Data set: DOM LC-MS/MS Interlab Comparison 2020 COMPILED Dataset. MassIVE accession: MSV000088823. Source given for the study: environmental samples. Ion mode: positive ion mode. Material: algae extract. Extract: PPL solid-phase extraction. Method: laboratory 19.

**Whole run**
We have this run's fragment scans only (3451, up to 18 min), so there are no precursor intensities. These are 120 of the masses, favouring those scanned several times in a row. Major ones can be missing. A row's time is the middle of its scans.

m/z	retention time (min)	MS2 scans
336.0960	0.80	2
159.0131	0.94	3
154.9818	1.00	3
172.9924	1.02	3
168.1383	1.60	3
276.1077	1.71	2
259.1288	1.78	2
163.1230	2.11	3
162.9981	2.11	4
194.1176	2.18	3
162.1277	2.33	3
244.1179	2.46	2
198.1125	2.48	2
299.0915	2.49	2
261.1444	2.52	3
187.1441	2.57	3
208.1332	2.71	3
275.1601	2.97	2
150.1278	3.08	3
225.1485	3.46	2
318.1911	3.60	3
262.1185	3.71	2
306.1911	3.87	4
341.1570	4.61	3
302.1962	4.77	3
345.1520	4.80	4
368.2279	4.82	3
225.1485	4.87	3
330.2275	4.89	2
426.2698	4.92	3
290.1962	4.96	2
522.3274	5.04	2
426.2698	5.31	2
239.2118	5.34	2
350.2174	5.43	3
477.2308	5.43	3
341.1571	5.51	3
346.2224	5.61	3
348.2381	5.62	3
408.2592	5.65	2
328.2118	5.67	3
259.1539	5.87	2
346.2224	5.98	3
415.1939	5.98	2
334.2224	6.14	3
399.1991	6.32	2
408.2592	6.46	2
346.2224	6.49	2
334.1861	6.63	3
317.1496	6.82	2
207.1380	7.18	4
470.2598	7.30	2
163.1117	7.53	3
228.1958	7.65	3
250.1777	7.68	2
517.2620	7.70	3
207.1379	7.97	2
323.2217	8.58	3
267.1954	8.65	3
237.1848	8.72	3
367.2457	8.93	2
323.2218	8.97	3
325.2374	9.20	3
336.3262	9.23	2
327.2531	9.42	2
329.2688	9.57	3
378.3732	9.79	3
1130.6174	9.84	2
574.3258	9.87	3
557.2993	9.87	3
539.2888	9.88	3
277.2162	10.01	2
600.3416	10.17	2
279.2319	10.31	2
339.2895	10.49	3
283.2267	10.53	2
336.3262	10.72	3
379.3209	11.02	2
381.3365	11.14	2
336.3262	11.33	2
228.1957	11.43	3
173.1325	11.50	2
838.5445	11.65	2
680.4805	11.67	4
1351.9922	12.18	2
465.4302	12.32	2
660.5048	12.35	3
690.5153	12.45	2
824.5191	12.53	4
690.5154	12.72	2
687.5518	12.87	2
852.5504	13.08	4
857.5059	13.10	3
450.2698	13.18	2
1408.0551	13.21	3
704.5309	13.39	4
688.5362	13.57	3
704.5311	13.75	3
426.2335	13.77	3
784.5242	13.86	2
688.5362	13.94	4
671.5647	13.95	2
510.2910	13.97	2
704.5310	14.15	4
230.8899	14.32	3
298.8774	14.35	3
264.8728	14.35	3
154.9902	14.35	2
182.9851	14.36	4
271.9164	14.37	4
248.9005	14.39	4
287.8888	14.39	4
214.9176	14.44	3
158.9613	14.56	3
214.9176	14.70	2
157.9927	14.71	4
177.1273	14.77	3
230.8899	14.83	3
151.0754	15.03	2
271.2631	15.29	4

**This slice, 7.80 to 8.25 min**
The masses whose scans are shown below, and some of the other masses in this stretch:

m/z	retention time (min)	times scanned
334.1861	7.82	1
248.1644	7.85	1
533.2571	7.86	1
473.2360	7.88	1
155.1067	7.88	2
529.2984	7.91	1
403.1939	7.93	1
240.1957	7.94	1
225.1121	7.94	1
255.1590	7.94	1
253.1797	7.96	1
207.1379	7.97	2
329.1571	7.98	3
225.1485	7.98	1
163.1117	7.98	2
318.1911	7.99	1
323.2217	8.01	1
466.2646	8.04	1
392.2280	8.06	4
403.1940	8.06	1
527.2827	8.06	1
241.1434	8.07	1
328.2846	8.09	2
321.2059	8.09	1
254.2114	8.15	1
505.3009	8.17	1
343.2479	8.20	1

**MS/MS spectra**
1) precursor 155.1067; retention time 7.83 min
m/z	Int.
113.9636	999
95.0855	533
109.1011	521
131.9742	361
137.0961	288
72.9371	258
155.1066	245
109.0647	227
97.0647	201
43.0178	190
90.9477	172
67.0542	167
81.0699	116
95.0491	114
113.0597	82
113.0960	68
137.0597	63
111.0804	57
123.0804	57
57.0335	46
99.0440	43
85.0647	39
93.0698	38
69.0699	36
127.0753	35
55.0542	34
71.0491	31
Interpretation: Mass differences fit CH2O2 to 109.1011, C2H6O to 109.0647, C2H4O2 to 95.0855. Likely formula C9H14O2 ([M+H]+, ion C9H15O2+). Estimated probability 0.82.
Candidates for C9H14O2 [M+H]+, with the chance of each:
4-Oxo-2-nonenal, CCCCCC(=O)C=CC=O, p=0.10
5-pentyl-3H-furan-2-one, CCCCCC1=CCC(=O)O1, p=0.10
2-propan-2-ylcyclohexane-1,4-dione, CC(C)C1CC(=O)CCC1=O, p=0.03
other, p=0.77

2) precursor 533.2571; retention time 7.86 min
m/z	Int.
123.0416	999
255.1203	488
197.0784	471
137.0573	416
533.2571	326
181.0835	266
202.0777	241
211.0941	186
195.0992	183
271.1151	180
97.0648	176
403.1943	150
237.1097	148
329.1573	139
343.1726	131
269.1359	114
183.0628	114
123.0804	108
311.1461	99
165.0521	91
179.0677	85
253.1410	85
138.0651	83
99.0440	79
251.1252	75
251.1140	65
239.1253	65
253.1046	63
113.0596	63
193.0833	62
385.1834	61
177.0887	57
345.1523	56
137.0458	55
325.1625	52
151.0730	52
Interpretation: Low-mass fragments fit 137.0458 C5H5N4O+, 113.0596 C6H9O2+, 99.0440 C5H7O2+, 97.0648 C6H9O+. Ranked ion formulas (unconfirmed): C23H42NaO12+, score 0.47.

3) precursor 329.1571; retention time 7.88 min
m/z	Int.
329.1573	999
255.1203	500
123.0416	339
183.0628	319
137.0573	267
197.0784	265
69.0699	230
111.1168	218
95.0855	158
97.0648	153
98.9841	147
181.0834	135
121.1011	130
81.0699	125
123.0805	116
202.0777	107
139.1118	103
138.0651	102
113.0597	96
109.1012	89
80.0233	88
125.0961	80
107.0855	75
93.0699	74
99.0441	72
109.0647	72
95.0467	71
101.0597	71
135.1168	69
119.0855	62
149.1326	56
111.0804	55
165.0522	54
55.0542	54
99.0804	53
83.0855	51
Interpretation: Likely formula C14H26O7 ([M+Na]+, ion C14H26NaO7+). This scan alone may not settle the call. Estimated probability 0.76.

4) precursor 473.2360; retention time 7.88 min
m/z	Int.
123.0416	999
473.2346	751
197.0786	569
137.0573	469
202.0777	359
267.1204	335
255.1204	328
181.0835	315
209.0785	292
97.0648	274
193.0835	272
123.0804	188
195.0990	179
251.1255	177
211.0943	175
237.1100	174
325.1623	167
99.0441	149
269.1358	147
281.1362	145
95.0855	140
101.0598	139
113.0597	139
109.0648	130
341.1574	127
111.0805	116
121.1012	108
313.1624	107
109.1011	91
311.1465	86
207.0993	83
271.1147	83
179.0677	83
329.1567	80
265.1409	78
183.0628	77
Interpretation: Low-mass fragments fit 113.0597 C6H9O2+, 101.0598 C5H9O2+, 99.0441 C5H7O2+, 97.0648 C6H9O+, 95.0855 C7H11+. Ranked ion formulas (unconfirmed): C21H38NaO10+, score 0.34.

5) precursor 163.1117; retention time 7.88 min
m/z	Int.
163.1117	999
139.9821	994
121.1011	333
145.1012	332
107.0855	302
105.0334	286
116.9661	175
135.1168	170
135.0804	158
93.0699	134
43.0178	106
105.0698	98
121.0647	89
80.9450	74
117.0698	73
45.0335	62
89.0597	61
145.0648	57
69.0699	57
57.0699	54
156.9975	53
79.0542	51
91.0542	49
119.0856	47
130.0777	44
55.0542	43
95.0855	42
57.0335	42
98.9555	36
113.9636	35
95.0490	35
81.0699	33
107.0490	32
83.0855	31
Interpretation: Mass differences fit H2O to 145.1012, CO to 135.1168, C2H4 to 135.0804. Tentative composition C11H15O+. Estimated probability 0.84.

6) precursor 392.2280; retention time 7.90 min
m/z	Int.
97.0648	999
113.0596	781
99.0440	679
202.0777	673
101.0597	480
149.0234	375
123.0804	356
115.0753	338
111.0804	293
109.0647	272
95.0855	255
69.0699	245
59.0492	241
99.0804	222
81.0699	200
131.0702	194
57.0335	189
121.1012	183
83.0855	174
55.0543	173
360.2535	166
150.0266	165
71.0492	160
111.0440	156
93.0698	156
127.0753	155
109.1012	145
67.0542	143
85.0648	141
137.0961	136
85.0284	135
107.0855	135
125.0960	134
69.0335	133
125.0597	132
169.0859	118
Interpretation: Likely formula C18H30O8 ([M+NH4]+, ion C18H34NO8+). Estimated probability 0.82.

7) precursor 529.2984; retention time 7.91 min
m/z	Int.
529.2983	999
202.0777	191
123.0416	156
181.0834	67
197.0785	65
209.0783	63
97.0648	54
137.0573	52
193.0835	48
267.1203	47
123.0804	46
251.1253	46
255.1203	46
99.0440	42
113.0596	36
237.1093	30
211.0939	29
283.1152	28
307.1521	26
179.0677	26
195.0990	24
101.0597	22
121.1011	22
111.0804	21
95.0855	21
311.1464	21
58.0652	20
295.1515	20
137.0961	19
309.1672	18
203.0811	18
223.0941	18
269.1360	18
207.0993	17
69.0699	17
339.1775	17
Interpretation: Low-mass fragments fit 113.0596 C6H9O2+, 111.0804 C7H11O+, 101.0597 C5H9O2+, 99.0440 C5H7O2+, 97.0648 C6H9O+.

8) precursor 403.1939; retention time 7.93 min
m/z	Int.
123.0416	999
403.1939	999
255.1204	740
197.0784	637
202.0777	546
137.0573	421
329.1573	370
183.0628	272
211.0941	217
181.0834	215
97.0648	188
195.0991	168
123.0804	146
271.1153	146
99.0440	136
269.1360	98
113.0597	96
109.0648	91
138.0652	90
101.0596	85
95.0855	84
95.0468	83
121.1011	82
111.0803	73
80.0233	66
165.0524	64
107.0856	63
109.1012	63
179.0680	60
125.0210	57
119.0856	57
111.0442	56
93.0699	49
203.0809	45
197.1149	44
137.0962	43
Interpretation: Tentative composition C17H32NaO9+. Estimated probability 0.64.

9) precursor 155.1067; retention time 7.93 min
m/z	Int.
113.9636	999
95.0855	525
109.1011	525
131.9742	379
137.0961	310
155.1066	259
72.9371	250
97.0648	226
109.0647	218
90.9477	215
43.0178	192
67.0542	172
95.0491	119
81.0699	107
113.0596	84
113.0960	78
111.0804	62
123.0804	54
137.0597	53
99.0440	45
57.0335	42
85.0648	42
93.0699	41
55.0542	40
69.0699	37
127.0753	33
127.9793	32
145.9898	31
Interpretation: Mass differences fit CH2O2 to 109.1011, C2H6O to 109.0647, C2H4O2 to 95.0855. Likely formula C9H14O2 ([M+H]+, ion C9H15O2+). Estimated probability 0.83.
Candidates for C9H14O2 [M+H]+, with the chance of each:
4-Oxo-2-nonenal, CCCCCC(=O)C=CC=O, p=0.10
5-pentyl-3H-furan-2-one, CCCCCC1=CCC(=O)O1, p=0.10
2-propan-2-ylcyclohexane-1,4-dione, CC(C)C1CC(=O)CCC1=O, p=0.03
other, p=0.77

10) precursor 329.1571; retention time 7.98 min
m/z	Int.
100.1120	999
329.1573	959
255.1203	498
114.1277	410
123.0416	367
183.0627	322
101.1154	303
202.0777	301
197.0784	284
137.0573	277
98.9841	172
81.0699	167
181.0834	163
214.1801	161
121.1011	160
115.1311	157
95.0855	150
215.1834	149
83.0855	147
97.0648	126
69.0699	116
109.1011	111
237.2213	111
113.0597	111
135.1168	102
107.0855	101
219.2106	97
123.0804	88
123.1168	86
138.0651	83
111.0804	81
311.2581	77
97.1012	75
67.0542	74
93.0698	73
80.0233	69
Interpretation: Likely formula C14H26O7 ([M+Na]+, ion C14H26NaO7+). This scan alone may not settle the call. Estimated probability 0.76.

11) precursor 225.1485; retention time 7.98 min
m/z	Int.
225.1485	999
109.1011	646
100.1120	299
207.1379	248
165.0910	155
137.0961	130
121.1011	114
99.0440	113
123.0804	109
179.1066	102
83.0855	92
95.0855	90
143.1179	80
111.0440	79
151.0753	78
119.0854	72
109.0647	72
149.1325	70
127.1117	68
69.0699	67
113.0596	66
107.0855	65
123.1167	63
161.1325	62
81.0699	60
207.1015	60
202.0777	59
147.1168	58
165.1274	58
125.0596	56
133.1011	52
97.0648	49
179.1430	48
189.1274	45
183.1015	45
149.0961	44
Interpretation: Mass differences fit H2O to 207.1379, C2H6O to 179.1066. Likely formula C13H20O3 ([M+H]+, ion C13H21O3+). Estimated probability 0.73.

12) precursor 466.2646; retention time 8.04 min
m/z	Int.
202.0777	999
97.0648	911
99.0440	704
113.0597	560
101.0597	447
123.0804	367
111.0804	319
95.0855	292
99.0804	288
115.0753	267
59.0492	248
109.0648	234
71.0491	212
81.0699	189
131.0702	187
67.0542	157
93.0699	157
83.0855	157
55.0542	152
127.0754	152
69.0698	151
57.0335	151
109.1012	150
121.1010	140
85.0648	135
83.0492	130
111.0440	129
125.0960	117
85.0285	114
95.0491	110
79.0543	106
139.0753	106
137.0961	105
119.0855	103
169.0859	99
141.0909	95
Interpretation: Likely formula C21H36O10 ([M+NH4]+, ion C21H40NO10+). Estimated probability 0.88.

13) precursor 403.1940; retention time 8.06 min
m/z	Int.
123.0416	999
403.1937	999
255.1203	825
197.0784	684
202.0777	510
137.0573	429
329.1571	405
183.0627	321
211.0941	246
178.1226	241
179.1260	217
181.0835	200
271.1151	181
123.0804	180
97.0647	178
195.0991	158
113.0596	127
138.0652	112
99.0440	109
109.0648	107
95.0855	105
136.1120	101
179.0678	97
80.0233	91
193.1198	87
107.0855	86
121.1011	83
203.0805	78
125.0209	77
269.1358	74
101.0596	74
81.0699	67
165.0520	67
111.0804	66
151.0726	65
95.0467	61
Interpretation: Tentative composition C17H32NaO9+. Estimated probability 0.64.

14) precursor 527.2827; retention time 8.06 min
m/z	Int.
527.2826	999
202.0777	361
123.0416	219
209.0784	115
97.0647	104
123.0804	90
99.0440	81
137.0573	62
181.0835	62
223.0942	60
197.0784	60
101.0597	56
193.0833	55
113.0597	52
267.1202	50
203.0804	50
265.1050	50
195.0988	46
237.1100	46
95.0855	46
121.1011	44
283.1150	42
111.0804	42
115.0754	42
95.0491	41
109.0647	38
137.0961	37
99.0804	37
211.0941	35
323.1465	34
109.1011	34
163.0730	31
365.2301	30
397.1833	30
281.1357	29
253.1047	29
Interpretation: Low-mass fragments fit 113.0597 C6H9O2+, 101.0597 C5H9O2+, 99.0440 C5H7O2+, 97.0647 C6H9O+, 95.0855 C7H11+.

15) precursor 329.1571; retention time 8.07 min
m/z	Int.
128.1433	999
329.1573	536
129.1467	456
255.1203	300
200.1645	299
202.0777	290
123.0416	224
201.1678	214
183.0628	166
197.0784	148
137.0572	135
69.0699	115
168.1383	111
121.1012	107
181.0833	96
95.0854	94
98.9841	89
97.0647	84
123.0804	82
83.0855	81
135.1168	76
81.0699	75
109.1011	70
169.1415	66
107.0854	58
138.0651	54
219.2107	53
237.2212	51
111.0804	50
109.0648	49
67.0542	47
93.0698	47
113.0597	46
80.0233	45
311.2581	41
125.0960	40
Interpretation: Tentative composition C14H26NaO7+. This scan alone may not settle the call. Some main peaks are unassigned, so the spectrum may be mixed.

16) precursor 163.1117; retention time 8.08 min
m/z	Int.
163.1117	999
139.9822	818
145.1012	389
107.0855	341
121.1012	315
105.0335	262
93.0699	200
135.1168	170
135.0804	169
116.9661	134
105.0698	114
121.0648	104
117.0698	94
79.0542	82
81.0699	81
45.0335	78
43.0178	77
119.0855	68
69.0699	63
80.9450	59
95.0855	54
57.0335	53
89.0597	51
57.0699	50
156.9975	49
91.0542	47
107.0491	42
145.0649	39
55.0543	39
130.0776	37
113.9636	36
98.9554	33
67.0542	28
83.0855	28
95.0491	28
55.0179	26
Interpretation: Mass differences fit H2O to 145.1012, CO to 135.1168, C2H4 to 135.0804, C3H6 to 121.0648. Composition C11H15O+; not identified further. Estimated probability 1.00.

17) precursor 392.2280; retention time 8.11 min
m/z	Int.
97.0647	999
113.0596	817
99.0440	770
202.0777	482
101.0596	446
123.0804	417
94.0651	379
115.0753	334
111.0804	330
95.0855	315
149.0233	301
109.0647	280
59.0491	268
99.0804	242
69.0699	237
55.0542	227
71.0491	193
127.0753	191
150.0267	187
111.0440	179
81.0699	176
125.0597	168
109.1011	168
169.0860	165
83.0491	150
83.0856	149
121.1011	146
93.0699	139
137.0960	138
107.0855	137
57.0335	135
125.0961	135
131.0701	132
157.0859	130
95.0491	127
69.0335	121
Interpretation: Tentative composition C18H34NO8+. Estimated probability 0.82.

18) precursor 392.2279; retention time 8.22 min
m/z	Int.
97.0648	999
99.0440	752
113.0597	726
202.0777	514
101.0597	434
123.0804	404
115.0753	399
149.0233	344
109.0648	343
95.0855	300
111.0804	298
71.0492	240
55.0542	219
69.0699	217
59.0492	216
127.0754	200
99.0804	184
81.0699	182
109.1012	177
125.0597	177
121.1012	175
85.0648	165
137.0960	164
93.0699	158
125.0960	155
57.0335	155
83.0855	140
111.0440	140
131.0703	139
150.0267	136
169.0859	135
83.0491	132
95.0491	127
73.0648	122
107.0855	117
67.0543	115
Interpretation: Likely formula C18H30O8 ([M+NH4]+, ion C18H34NO8+). Estimated probability 0.82.

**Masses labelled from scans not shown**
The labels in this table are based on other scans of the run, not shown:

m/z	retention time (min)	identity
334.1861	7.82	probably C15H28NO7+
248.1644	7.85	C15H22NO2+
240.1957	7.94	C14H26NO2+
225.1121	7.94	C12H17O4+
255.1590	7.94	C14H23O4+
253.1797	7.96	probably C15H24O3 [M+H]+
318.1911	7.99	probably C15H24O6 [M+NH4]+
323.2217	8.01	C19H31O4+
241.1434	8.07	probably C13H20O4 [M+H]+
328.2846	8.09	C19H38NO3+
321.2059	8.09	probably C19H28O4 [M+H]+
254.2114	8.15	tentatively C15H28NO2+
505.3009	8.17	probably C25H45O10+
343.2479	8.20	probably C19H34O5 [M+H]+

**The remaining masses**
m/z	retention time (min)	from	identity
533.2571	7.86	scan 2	unassigned
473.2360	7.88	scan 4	unassigned
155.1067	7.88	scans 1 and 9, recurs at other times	probably C9H14O2 [M+H]+ (perhaps background, or a peak's tail)
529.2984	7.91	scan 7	unassigned
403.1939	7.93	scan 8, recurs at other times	tentatively C17H32NaO9+ (perhaps background, or a peak's tail)
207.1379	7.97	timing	probably [M+H-H2O]+ of the molecule that gives 225.1485 (C13H20O3)
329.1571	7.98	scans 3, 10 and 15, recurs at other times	probably C14H26O7 [M+Na]+ (perhaps background, or a peak's tail)
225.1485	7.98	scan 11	probably C13H20O3 [M+H]+
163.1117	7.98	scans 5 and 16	tentatively C11H15O+
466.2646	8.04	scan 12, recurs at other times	probably C21H36O10 [M+NH4]+ (perhaps background, or a peak's tail)
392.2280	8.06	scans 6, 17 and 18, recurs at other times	probably C18H30O8 [M+NH4]+ (perhaps background, or a peak's tail)
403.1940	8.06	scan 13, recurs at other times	tentatively C17H32NaO9+ (perhaps background, or a peak's tail)
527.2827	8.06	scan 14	unassigned

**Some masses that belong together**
- At 7.98 min, 2 masses probably come from one molecule, C13H20O3: 225.1485 [M+H]+ and 207.1379 [M+H-H2O]+.